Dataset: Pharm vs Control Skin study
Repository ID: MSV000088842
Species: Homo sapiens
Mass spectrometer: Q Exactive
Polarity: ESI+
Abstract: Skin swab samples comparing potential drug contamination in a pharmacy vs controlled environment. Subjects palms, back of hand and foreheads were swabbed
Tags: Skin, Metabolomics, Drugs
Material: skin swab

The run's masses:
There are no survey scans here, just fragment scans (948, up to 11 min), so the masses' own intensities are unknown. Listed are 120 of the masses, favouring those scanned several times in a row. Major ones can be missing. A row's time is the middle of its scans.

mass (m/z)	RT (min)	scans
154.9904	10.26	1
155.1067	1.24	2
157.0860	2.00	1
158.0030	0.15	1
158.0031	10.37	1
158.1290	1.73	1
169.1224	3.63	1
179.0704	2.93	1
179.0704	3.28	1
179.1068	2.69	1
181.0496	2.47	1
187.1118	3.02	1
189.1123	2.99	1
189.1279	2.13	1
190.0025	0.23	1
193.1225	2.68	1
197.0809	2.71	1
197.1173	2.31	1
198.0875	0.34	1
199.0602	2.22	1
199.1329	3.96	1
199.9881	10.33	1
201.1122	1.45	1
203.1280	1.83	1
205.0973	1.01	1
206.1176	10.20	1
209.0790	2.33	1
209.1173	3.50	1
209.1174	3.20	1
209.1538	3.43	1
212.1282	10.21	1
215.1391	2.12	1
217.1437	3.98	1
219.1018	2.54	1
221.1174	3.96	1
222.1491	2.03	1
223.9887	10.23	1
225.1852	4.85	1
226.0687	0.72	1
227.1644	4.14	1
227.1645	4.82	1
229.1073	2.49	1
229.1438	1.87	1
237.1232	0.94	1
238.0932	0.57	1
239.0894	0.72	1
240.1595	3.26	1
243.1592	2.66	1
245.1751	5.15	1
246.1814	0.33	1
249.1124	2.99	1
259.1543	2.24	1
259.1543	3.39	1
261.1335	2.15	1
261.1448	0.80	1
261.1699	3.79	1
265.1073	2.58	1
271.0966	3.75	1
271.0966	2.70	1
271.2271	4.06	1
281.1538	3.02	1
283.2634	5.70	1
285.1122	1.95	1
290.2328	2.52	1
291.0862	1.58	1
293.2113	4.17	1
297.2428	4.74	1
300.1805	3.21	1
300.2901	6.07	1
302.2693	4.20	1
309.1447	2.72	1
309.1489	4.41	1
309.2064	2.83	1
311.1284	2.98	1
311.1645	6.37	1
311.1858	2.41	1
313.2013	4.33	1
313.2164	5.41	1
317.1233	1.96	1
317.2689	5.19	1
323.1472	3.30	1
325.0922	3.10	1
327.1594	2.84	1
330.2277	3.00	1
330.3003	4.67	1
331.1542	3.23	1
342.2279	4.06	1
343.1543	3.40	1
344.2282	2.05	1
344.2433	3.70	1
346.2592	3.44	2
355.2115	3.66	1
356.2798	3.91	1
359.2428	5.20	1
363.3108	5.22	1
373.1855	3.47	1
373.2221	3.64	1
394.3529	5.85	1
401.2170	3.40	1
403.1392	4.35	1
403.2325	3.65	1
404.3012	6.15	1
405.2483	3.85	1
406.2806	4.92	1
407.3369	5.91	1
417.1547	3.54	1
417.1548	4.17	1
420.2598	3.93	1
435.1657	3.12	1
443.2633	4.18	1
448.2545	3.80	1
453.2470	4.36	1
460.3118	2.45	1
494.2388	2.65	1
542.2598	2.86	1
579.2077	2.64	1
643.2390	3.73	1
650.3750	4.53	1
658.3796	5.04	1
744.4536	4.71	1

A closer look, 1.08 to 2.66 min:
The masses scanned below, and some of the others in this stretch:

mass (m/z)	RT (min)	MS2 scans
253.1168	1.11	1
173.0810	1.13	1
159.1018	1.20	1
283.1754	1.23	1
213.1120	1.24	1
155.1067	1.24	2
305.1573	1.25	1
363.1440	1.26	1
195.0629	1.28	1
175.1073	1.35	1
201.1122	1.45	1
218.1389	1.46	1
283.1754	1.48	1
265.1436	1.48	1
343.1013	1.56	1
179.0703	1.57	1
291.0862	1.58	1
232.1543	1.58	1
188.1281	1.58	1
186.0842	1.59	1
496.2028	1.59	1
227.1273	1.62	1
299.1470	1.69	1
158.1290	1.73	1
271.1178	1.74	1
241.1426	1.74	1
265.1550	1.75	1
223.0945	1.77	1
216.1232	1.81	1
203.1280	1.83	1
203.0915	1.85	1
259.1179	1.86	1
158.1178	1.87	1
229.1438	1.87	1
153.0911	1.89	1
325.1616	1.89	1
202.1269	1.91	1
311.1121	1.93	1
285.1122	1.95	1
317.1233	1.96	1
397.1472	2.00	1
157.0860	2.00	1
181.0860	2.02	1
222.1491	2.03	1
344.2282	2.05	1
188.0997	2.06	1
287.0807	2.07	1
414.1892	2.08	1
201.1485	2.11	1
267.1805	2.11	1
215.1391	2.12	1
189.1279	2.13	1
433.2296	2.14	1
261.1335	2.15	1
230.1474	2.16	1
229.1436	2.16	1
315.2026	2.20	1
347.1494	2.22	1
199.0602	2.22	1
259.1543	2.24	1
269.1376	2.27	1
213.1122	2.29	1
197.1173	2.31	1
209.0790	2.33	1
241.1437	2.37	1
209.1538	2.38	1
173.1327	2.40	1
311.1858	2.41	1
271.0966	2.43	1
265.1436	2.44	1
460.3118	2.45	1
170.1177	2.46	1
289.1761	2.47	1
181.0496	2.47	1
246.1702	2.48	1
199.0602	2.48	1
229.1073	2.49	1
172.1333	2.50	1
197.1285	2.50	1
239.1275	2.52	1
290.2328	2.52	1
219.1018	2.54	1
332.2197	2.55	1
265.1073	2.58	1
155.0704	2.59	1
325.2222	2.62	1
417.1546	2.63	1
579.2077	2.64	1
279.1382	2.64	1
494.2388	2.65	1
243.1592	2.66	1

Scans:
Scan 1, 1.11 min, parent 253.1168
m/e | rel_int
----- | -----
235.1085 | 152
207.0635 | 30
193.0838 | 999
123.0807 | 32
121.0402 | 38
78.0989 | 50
Tentative composition C10H18N2NaO4+. This scan alone may not settle the call. Estimated probability 0.68.
Peak assignments: m/z 193.0838 C9H14NaO3+ (loss of CH4N2O)

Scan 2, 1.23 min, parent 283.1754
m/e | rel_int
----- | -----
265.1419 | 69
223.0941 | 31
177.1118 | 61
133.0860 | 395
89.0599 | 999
Likely Hexaethylene glycol, OCCOCCOCCOCCOCCOCCO (C12H26O7, [M+H]+). Estimated probability 0.82.
Peak assignments: m/z 89.0599 C4H9O2+ | m/z 133.0860 C6H13O3+ | m/z 177.1118 C8H17O4+
Structure candidates for C12H26O7 [M+H]+, most likely first: Hexaethylene glycol, OCCOCCOCCOCCOCCOCCO (0.82) | other (0.18)

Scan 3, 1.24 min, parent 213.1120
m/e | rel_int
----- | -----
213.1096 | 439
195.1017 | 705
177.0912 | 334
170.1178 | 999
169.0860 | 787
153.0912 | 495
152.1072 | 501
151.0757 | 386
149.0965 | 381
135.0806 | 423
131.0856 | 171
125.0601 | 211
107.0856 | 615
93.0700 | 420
Composition C11H17O4+; not identified further. Estimated probability 0.99.
Peak assignments: m/z 93.0700 C7H9+ | m/z 107.0856 C8H11+ | m/z 125.0601 C7H9O2+ (loss of C4H8O2) | m/z 131.0856 C10H11+ | m/z 135.0806 C9H11O+ (loss of C2H6O3) | m/z 149.0965 C10H13O+ (loss of CH2O2 + H2O) | m/z 151.0757 C9H11O2+ (loss of C2H6O2) | m/z 153.0912 C9H13O2+ (loss of C2H4O2) | m/z 169.0860 C9H13O3+ (loss of C2H4O) | m/z 177.0912 C11H13O2+ (loss of 2 H2O) | m/z 195.1017 C11H15O3+ (loss of H2O)

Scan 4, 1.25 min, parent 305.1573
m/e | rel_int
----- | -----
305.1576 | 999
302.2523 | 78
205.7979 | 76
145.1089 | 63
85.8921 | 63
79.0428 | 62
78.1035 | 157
Comes out with scan 2, and together they fit one molecule, C12H26O7, as [M+H]+ there and [M+Na]+ here. That would make the ion C12H26NaO7+.

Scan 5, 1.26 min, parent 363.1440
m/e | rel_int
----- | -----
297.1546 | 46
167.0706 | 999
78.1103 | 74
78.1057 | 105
Tentative composition C19H23O7+. Estimated probability 0.86.
Peak assignments: m/z 167.0706 C9H11O3+

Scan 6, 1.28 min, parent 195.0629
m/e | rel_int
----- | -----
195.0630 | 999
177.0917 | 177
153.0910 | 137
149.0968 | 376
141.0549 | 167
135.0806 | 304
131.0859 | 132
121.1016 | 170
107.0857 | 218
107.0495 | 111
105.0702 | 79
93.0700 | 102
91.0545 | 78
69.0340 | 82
Tentative composition C8H12NaO4+. This scan alone may not settle the call.

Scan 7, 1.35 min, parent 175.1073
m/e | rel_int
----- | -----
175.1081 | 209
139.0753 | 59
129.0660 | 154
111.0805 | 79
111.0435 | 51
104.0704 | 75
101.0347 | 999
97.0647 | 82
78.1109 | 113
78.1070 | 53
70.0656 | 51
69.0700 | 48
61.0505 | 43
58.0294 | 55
C7H15N2O3+; most likely C7H14N2O3 as [M+H]+. No structure assigned. Estimated probability 0.81.
Peak assignments: m/z 58.0294 C2H4NO+ | m/z 69.0700 C5H9+ | m/z 70.0656 C4H8N+ | m/z 97.0647 C6H9O+ (loss of CH6N2O2) | m/z 101.0347 C3H5N2O2+ (loss of C4H10O) | m/z 104.0704 C4H10NO2+ (loss of C3H5NO) | m/z 111.0435 C6H7O2+ | m/z 129.0660 C5H9N2O2+ (loss of C2H6O) | m/z 175.1081 precursor
Structure candidates for C7H14N2O3 [M+H]+, most likely first: 4,5-diethoxyimidazolidin-2-one, CCOC1NC(=O)NC1OCC (0.34) | other (0.66)

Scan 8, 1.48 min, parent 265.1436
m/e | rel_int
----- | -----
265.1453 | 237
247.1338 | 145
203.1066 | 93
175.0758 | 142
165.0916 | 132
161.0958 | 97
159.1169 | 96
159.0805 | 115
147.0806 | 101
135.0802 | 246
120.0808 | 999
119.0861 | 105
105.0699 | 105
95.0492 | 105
Mass differences fit H2O to 247.1338, C6H10O4 to 119.0861. By mass alone: 165.0916 C10H13O2+, 159.1169 C12H15+, 135.0802 C9H11O+, 120.0808 C8H10N+, 119.0861 C9H11+, 105.0699 C8H9+, 95.0492 C6H7O+. Often a marker: 120.0808 (phenylalanine immonium); isomers are possible.

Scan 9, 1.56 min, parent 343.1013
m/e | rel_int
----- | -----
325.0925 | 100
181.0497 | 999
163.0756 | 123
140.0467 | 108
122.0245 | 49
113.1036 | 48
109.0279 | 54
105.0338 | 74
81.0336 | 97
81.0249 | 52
Tentatively COc1cc(C(=O)OCC2OC(O)C(O)C(O)C2O)cc(OC)c1O or a related isomer (C15H20O10, [M+H-H2O]+). Estimated probability 0.56.
Peak assignments: m/z 81.0336 C5H5O+ | m/z 105.0338 C7H5O+ | m/z 109.0279 C6H5O2+ | m/z 140.0467 C7H8O3+• | m/z 163.0756 C10H11O2+ | m/z 181.0497 C9H9O4+ | m/z 325.0925 C15H17O8+ (loss of H2O)

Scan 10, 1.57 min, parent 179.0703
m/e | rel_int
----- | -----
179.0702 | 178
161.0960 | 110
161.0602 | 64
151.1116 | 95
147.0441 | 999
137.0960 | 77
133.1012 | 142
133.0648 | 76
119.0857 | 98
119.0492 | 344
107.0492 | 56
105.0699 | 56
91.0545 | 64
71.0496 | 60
Tentatively Methyl 4-hydroxycinnamate, COC(=O)C=Cc1ccc(O)cc1 or a related isomer (C10H10O3, [M+H]+). Estimated probability 0.53.
Peak assignments: m/z 71.0496 C4H7O+ | m/z 91.0545 C7H7+ (loss of C3H4O3) | m/z 105.0699 C8H9+ (loss of C2H2O3) | m/z 107.0492 C7H7O+ (loss of C3H4O2) | m/z 119.0492 C8H7O+ (loss of C2H4O2) | m/z 133.0648 C9H9O+ (loss of CH2O2) | m/z 147.0441 C9H7O2+ (loss of CH4O) | m/z 161.0602 C10H9O2+ (loss of H2O) | m/z 179.0702 precursor
Structure candidates for C10H10O3 [M+H]+, most likely first: Methyl 4-hydroxycinnamate, COC(=O)C=Cc1ccc(O)cc1 (0.39) | Coniferyl aldehyde, COc1cc(C=CC=O)ccc1O (0.07) | other (0.54)

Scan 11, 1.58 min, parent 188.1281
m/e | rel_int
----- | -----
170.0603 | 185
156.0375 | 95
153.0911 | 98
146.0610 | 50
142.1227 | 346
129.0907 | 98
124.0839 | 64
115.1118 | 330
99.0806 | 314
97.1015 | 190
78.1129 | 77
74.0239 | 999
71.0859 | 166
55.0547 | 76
[M+H]+ of C9H17NO3; best candidate, uncertain: 2-amino-4-oxononanoic acid, CCCCCC(=O)CC(N)C(=O)O. Estimated probability 0.66. Class: Carboxylic acids and derivatives.
Peak assignments: m/z 55.0547 C4H7+ | m/z 71.0859 C5H11+ | m/z 74.0239 C2H4NO2+ | m/z 97.1015 C7H13+ (loss of C2H5NO3) | m/z 99.0806 C6H11O+ (loss of C3H7NO2) | m/z 115.1118 C7H15O+ (loss of C2H3NO2) | m/z 129.0907 C7H13O2+ (loss of C2H5NO) | m/z 142.1227 C8H16NO+ (loss of CH2O2) | m/z 153.0911 C9H13O2+ (loss of H2O + NH3)
Structure candidates for C9H17NO3 [M+H]+, most likely first: 2-amino-4-oxononanoic acid, CCCCCC(=O)CC(N)C(=O)O (0.66) | other (0.34)

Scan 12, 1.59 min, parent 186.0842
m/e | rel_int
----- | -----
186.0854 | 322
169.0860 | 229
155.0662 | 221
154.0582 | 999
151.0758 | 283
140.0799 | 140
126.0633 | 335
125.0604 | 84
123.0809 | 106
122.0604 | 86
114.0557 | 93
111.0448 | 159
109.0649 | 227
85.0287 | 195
Composition C9H13O4+; not identified further. The selected precursor is its M+1 isotope peak.

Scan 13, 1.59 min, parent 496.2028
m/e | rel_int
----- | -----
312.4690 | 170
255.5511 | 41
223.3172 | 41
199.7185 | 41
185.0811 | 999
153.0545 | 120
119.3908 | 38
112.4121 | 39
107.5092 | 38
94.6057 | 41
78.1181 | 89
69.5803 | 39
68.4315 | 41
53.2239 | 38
C20H34NO13+; most likely C20H30O13 as [M+NH4]+. No structure assigned. Estimated probability 0.74.
Peak assignments: m/z 153.0545 C8H9O3+ | m/z 185.0811 C9H13O4+

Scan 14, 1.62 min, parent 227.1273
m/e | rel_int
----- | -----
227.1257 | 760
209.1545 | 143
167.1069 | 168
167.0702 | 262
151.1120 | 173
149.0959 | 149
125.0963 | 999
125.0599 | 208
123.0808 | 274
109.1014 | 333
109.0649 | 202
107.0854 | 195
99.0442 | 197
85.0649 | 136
Mass differences fit C2H4O2 to 167.1069. By mass alone: 167.1069 C10H15O2+, 151.1120 C10H15O+, 149.0959 C10H13O+, 125.0963 C8H13O+, 125.0599 C7H9O2+, 109.1014 C8H13+, 109.0649 C7H9O+, 107.0854 C8H11+, 99.0442 C5H7O2+, 85.0649 C5H9O+.

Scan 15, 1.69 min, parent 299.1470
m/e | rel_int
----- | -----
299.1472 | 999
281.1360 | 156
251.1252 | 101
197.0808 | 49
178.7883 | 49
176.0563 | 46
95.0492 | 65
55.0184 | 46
C13H24NaO6+; most likely C13H24O6 as [M+Na]+. No structure assigned. Estimated probability 0.79.
Peak assignments: m/z 55.0184 C3H3O+ | m/z 95.0492 C6H7O+ | m/z 197.0808 C10H13O4+ | m/z 251.1252 C12H20NaO4+ (loss of CH4O2) | m/z 281.1360 C13H22NaO5+ (loss of H2O) | m/z 299.1472 precursor

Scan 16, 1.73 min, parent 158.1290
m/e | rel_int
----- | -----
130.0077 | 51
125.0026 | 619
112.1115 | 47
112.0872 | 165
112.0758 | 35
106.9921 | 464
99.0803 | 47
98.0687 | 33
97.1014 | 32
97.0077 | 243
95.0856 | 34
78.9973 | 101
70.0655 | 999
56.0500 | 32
Tentative composition C7H16N3O+. Some main peaks are unassigned, so the spectrum may be mixed.

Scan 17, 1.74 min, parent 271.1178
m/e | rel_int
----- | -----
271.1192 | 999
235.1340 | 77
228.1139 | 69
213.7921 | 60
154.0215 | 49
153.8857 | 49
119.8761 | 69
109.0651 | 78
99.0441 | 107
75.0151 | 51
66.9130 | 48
[M+H]+ of C13H18O6; best candidate, uncertain: C=CC(=O)OCCOC(=O)C1CCCCC1C(=O)O.

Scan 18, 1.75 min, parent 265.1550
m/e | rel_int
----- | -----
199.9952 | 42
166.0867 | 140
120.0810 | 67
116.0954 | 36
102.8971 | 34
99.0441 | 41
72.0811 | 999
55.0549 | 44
[M+H]+ of C14H20N2O3; probably Valylphenylalanine, CC(C)C(N)C(=O)NC(Cc1ccccc1)C(=O)O or a near isomer. Estimated probability 0.76.
Peak assignments: m/z 55.0549 C4H7+ | m/z 72.0811 C4H10N+ | m/z 99.0441 C5H7O2+ | m/z 120.0810 C8H10N+ | m/z 166.0867 C9H12NO2+ (loss of C5H9NO)

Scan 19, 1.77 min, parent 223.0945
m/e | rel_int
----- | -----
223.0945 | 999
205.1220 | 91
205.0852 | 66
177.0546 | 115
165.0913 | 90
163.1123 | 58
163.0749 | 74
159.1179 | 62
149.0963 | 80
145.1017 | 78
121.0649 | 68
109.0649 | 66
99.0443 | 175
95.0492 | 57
C10H16NaO4+; most likely C10H16O4 as [M+Na]+. No structure assigned. This scan alone may not settle the call. Estimated probability 0.77.
Peak assignments: m/z 95.0492 C6H7O+ | m/z 99.0443 C5H7O2+ | m/z 109.0649 C7H9O+ | m/z 121.0649 C8H9O+ | m/z 149.0963 C10H13O+ | m/z 163.0749 C10H11O2+ | m/z 165.0913 C10H13O2+ | m/z 223.0945 precursor

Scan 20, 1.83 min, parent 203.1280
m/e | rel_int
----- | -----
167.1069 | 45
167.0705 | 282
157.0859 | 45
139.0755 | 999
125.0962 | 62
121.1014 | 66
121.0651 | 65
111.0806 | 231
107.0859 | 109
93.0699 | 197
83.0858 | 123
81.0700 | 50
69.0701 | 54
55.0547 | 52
Tentatively Sebacic acid, O=C(O)CCCCCCCCC(=O)O or a related isomer (C10H18O4, [M+H]+). Estimated probability 0.52.
Peak assignments: m/z 55.0547 C4H7+ | m/z 69.0701 C5H9+ | m/z 81.0700 C6H9+ | m/z 83.0858 C6H11+ | m/z 93.0699 C7H9+ | m/z 107.0859 C8H11+ | m/z 111.0806 C7H11O+ (loss of C3H8O3) | m/z 121.0651 C8H9O+ | m/z 121.1014 C9H13+ | m/z 125.0962 C8H13O+ (loss of C2H6O3) | m/z 139.0755 C8H11O2+ | m/z 157.0859 C8H13O3+ (loss of C2H6O) | m/z 167.1069 C10H15O2+ (loss of 2 H2O)
Structure candidates for C10H18O4 [M+H]+, most likely first: Sebacic acid, O=C(O)CCCCCCCCC(=O)O (0.43) | other (0.57)

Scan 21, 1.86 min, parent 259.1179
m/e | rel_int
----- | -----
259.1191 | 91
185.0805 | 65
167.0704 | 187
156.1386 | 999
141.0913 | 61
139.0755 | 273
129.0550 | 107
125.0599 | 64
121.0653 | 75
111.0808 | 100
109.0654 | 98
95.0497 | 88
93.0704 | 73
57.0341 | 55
Tentative composition C12H19O6+. Another ion of the same compound would help confirm this. Some main peaks are unassigned, so the spectrum may be mixed.

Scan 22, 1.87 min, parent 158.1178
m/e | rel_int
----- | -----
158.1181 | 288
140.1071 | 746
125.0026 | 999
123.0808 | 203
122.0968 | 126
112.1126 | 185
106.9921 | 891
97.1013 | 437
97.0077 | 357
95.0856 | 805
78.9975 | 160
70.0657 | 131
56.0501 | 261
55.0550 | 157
Composition C8H16NO2+; not identified further. Estimated probability 0.99.
Peak assignments: m/z 55.0550 C4H7+ | m/z 56.0501 C3H6N+ | m/z 70.0657 C4H8N+ (loss of C4H8O2) | m/z 95.0856 C7H11+ (loss of CH5NO2) | m/z 97.1013 C7H13+ (loss of CH3NO2) | m/z 112.1126 C7H14N+ (loss of CH2O2) | m/z 122.0968 C8H12N+ (loss of 2 H2O) | m/z 140.1071 C8H14NO+ (loss of H2O) | m/z 158.1181 precursor

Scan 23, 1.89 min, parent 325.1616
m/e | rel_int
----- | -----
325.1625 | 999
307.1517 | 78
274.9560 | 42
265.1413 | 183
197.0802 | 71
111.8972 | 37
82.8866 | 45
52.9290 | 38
Tentative composition C15H26NaO6+. This scan alone may not settle the call. Estimated probability 0.80.
Peak assignments: m/z 197.0802 C10H13O4+ | m/z 265.1413 C13H22NaO4+ (loss of C2H4O2) | m/z 307.1517 C15H24NaO5+ (loss of H2O) | m/z 325.1625 precursor

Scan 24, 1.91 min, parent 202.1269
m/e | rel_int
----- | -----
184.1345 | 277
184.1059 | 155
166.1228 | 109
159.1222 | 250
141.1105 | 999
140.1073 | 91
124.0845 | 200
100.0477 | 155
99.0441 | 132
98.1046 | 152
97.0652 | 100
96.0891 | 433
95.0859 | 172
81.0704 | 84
Composition C9H17N2O3+; not identified further. The selected precursor is its M+1 isotope peak.

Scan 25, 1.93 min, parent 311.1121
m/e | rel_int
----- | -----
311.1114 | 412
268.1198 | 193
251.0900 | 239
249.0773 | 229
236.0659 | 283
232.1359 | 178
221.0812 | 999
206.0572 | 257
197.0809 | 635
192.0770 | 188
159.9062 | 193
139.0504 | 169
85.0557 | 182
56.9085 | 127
Tentative composition C15H19O7+. This scan alone may not settle the call.

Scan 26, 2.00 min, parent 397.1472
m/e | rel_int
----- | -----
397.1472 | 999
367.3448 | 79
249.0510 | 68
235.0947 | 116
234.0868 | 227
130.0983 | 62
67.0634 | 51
Tentative composition C17H26NaO9+. Estimated probability 0.74.
Peak assignments: m/z 234.0868 C11H15NaO4+• | m/z 235.0947 C11H16NaO4+ | m/z 397.1472 precursor
Structure candidates for C17H26O9 [M+Na]+, most likely first: Dihydrosyringin, COc1cc(CCCO)cc(OC)c1OC1OC(CO)C(O)C(O)C1O (0.14) | CCC(O)c1cc(OC)c(OC2OC(CO)C(O)C(O)C2O)c(OC)c1 (0.04) | other (0.82)

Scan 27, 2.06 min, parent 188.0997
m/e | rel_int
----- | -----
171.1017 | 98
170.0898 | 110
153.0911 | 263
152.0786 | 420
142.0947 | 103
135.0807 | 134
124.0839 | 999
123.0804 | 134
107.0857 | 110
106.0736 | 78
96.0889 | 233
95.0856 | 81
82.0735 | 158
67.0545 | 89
Composition C9H15O4+; not identified further. The selected precursor is its M+1 isotope peak.

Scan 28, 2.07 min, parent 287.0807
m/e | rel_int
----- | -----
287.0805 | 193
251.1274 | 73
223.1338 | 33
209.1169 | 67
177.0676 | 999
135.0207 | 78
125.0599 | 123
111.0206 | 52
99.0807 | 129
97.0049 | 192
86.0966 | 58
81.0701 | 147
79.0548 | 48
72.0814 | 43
Likely CCC1(COP(C)(=O)OC)COP(C)(=O)OC1 (C9H20O6P2, [M+H]+). Estimated probability 0.76. Class: Organooxygen compounds.
Peak assignments: m/z 79.0548 C6H7+ | m/z 81.0701 C6H9+ | m/z 97.0049 CH6O3P+ | m/z 99.0807 C6H11O+ | m/z 111.0206 C2H8O3P+ | m/z 125.0599 C7H9O2+ | m/z 135.0207 C4H8O3P+ | m/z 177.0676 C7H14O3P+ | m/z 287.0805 precursor
Structure candidates for C9H20O6P2 [M+H]+, most likely first: CCC1(COP(C)(=O)OC)COP(C)(=O)OC1 (0.76) | other (0.24)

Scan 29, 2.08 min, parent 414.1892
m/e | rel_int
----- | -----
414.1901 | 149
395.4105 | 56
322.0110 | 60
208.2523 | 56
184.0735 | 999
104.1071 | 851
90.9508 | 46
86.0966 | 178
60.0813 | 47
Tentatively the lipid LPC 8:1;O2 (C16H32NO9P, [M+H]+). Estimated probability 0.67.
Peak assignments: m/z 60.0813 C3H10N+ | m/z 86.0966 C5H12N+ | m/z 104.1071 C5H14NO+ | m/z 184.0735 C5H15NO4P+ | m/z 414.1901 precursor

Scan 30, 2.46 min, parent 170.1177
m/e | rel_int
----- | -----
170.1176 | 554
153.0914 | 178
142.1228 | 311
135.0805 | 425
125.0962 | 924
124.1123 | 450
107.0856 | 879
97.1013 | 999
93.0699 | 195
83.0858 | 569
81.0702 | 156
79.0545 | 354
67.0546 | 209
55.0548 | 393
Composition C9H16NO2+; not identified further. Estimated probability 1.00.
Peak assignments: m/z 55.0548 C4H7+ | m/z 67.0546 C5H7+ | m/z 79.0545 C6H7+ (loss of C3H9NO2) | m/z 81.0702 C6H9+ (loss of C3H7NO2) | m/z 83.0858 C6H11+ (loss of C3H5NO2) | m/z 93.0699 C7H9+ (loss of C2H7NO2) | m/z 97.1013 C7H13+ (loss of C2H3NO2) | m/z 107.0856 C8H11+ (loss of CH5NO2) | m/z 124.1123 C8H14N+ (loss of CH2O2) | m/z 125.0962 C8H13O+ (loss of CH3NO) | m/z 135.0805 C9H11O+ (loss of H2O + NH3) | m/z 142.1228 C8H16NO+ (loss of CO) | m/z 153.0914 C9H13O2+ (loss of NH3) | m/z 170.1176 precursor
Structure candidates for C9H17NO3 [M+H-H2O]+, most likely first: 9-amino-9-oxononanoic acid, NC(=O)CCCCCCCC(=O)O (0.10) | other (0.90)

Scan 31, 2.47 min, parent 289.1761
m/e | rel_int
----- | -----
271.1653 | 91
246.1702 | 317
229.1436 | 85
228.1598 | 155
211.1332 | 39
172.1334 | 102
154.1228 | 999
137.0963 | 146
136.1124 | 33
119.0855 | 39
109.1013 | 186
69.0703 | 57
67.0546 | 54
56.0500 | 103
C13H25N2O5+; most likely C13H24N2O5 as [M+H]+. No structure assigned. Estimated probability 0.92.
Peak assignments: m/z 56.0500 C3H6N+ | m/z 67.0546 C5H7+ | m/z 69.0703 C5H9+ | m/z 109.1013 C8H13+ | m/z 137.0963 C9H13O+ | m/z 154.1228 C9H16NO+ | m/z 172.1334 C9H18NO2+ | m/z 228.1598 C12H22NO3+ (loss of CH3NO2) | m/z 229.1436 C12H21O4+ (loss of CH4N2O) | m/z 246.1702 C12H24NO4+ (loss of HNCO) | m/z 271.1653 C13H23N2O4+ (loss of H2O)

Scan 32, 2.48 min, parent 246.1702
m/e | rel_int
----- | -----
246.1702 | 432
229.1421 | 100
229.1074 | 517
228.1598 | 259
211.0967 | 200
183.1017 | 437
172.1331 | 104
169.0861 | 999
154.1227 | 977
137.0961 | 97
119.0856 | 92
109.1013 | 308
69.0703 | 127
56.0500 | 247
Composition C12H24NO4+; not identified further. Estimated probability 1.00.
Peak assignments: m/z 56.0500 C3H6N+ | m/z 69.0703 C5H9+ | m/z 109.1013 C8H13+ | m/z 119.0856 C9H11+ | m/z 137.0961 C9H13O+ | m/z 154.1227 C9H16NO+ (loss of C3H8O3) | m/z 169.0861 C9H13O3+ | m/z 172.1331 C9H18NO2+ (loss of C3H6O2) | m/z 183.1017 C10H15O3+ | m/z 228.1598 C12H22NO3+ (loss of H2O) | m/z 246.1702 precursor

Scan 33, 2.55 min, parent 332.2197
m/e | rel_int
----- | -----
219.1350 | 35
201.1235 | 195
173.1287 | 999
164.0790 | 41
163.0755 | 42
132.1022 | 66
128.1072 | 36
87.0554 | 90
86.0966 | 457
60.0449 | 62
C15H30N3O5+; most likely C15H29N3O5 as [M+H]+. No structure assigned. Estimated probability 0.99. Class: Carboxylic acids and derivatives.
Peak assignments: m/z 60.0449 C2H6NO+ | m/z 86.0966 C5H12N+ | m/z 87.0554 C3H7N2O+ | m/z 132.1022 C6H14NO2+ | m/z 163.0755 C10H11O2+ | m/z 173.1287 C8H17N2O2+ | m/z 201.1235 C9H17N2O3+
Structure candidates for C15H29N3O5 [M+H]+, most likely first: Ser-Ile-Ile, CCC(C)C(NC(=O)C(NC(=O)C(N)CO)C(C)CC)C(=O)O (0.16) | Ser-Ile-Leu, CCC(C)C(NC(=O)C(N)CO)C(=O)NC(CC(C)C)C(=O)O (0.10) | Ser-Leu-Leu, CC(C)CC(NC(=O)C(CC(C)C)NC(=O)C(N)CO)C(=O)O (0.04) | Ser-Leu-Ile, CCC(C)C(NC(=O)C(CC(C)C)NC(=O)C(N)CO)C(=O)O (0.04) | other (0.66)

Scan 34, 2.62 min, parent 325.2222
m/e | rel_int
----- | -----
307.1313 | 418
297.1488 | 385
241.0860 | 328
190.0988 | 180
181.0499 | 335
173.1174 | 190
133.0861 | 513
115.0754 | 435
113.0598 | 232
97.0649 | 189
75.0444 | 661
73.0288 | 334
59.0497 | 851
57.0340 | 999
Tentative composition C15H33O7+. Estimated probability 0.57.
Peak assignments: m/z 57.0340 C3H5O+ | m/z 59.0497 C3H7O+ | m/z 73.0288 C3H5O2+ | m/z 75.0444 C3H7O2+ | m/z 97.0649 C6H9O+ | m/z 113.0598 C6H9O2+ | m/z 115.0754 C6H11O2+ | m/z 133.0861 C6H13O3+ | m/z 173.1174 C9H17O3+
Structure candidates for C15H32O7 [M+H]+, most likely first: CC(O)COC(C)COC(CO)CC(O)C(C)OCC(C)O (0.05) | CC(O)COC(C)COC(CO)COC(C)COC(C)CO (in silico) (0.05) | CC(O)COC(C)COC(C)C(O)CC(CO)OCC(C)O (0.04) | CC(O)COC(C)COCC(O)COC(C)COC(C)CO (0.03) | CC(CO)OCC(C)OCC(C)OCC(C)OCC(O)CO (in silico) (0.03) | other (0.80)

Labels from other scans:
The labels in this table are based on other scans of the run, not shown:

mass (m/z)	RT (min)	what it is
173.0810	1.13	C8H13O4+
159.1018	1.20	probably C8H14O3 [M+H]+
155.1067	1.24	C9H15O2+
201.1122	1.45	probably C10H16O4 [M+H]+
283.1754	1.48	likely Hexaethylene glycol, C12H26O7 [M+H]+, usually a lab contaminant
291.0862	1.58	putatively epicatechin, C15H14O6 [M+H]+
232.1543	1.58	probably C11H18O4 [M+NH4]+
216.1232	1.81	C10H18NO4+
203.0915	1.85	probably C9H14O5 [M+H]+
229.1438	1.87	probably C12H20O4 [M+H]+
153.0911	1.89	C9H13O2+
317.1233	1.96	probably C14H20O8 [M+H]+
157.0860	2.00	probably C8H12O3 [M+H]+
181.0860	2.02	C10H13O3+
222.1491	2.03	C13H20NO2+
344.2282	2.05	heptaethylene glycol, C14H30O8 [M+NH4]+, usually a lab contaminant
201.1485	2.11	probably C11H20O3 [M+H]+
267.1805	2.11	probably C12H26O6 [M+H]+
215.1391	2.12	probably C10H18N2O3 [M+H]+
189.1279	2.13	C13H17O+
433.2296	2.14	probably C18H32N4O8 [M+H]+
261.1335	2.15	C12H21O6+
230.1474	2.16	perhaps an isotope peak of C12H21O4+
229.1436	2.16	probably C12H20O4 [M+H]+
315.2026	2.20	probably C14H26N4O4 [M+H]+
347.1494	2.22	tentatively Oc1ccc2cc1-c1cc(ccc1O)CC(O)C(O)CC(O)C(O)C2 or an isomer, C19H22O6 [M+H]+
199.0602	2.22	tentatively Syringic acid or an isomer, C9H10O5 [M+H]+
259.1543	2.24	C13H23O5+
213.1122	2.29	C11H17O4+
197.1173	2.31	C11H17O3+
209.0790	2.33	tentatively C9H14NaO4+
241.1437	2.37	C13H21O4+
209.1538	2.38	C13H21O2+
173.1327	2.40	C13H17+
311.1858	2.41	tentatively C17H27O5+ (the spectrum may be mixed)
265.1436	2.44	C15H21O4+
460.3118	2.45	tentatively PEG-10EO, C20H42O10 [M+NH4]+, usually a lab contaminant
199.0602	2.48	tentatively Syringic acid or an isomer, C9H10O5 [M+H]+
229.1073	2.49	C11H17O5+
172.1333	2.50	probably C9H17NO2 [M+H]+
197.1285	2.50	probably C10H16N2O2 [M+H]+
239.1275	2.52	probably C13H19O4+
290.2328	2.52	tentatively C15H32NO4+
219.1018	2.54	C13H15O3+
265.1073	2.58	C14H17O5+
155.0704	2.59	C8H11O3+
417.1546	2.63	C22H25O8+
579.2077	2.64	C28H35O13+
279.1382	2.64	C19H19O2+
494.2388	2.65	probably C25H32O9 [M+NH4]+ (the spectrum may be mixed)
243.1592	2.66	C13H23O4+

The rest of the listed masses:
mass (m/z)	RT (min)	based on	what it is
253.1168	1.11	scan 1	tentatively C10H18N2NaO4+
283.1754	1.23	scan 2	likely Hexaethylene glycol, C12H26O7 [M+H]+, usually a lab contaminant
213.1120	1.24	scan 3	C11H17O4+
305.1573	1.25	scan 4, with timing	probably [M+Na]+ of the molecule that gives 283.1754 (likely Hexaethylene glycol), usually a lab contaminant
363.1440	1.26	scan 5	tentatively C19H23O7+
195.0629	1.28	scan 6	tentatively C8H12NaO4+
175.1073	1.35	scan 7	probably C7H14N2O3 [M+H]+
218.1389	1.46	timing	probably [M+NH4]+ of the molecule that gives 201.1122 (C10H16O4)
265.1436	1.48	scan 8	unknown
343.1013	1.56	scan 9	tentatively COc1cc(C(=O)OCC2OC(O)C(O)C(O)C2O)cc(OC)c1O or an isomer, C15H20O10 [M+H-H2O]+
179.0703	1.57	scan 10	tentatively Methyl 4-hydroxycinnamate or an isomer, C10H10O3 [M+H]+
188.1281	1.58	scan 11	tentatively 2-amino-4-oxononanoic acid, C9H17NO3 [M+H]+
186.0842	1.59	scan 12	perhaps an isotope peak of C9H13O4+
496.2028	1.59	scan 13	probably C20H30O13 [M+NH4]+
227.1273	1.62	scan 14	unknown
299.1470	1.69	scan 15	probably C13H24O6 [M+Na]+
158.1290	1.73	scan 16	tentatively C7H16N3O+ (the spectrum may be mixed)
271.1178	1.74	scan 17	tentatively C=CC(=O)OCCOC(=O)C1CCCCC1C(=O)O, C13H18O6 [M+H]+
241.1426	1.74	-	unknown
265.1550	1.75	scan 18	likely Valylphenylalanine or an isomer, C14H20N2O3 [M+H]+
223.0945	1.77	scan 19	probably C10H16O4 [M+Na]+
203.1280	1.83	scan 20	tentatively Sebacic acid or an isomer, C10H18O4 [M+H]+
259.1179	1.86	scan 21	tentatively C12H19O6+ (the spectrum may be mixed)
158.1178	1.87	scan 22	C8H16NO2+
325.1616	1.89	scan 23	tentatively C15H26NaO6+
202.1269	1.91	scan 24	perhaps an isotope peak of C9H17N2O3+
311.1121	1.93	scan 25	tentatively C15H19O7+
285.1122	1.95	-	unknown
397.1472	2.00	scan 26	tentatively C17H26NaO9+
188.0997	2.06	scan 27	perhaps an isotope peak of C9H15O4+
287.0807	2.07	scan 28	likely CCC1(COP(C)(=O)OC)COP(C)(=O)OC1, C9H20O6P2 [M+H]+, usually a lab contaminant
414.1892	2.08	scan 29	tentatively LPC 8:1;O2, C16H32NO9P [M+H]+
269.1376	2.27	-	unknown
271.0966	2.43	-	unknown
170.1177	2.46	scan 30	C9H16NO2+
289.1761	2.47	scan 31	probably C13H24N2O5 [M+H]+
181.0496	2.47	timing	probably [M+H-H2O]+ of the molecule that gives 199.0602 (tentatively Syringic acid or an isomer)
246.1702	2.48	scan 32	C12H24NO4+
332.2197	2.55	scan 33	probably C15H29N3O5 [M+H]+
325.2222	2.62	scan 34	tentatively C15H33O7+

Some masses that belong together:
- At 1.23 min, 2 masses probably come from one molecule, likely Hexaethylene glycol (C12H26O7), usually a lab contaminant: 283.1754 [M+H]+ and 305.1573 [M+Na]+.
- At 1.45 min, 2 masses probably come from one molecule, C10H16O4: 201.1122 [M+H]+ and 218.1389 [M+NH4]+.
- At 2.48 min, 2 masses probably come from one molecule, tentatively Syringic acid or an isomer (C9H10O5): 199.0602 [M+H]+ and 181.0496 [M+H-H2O]+.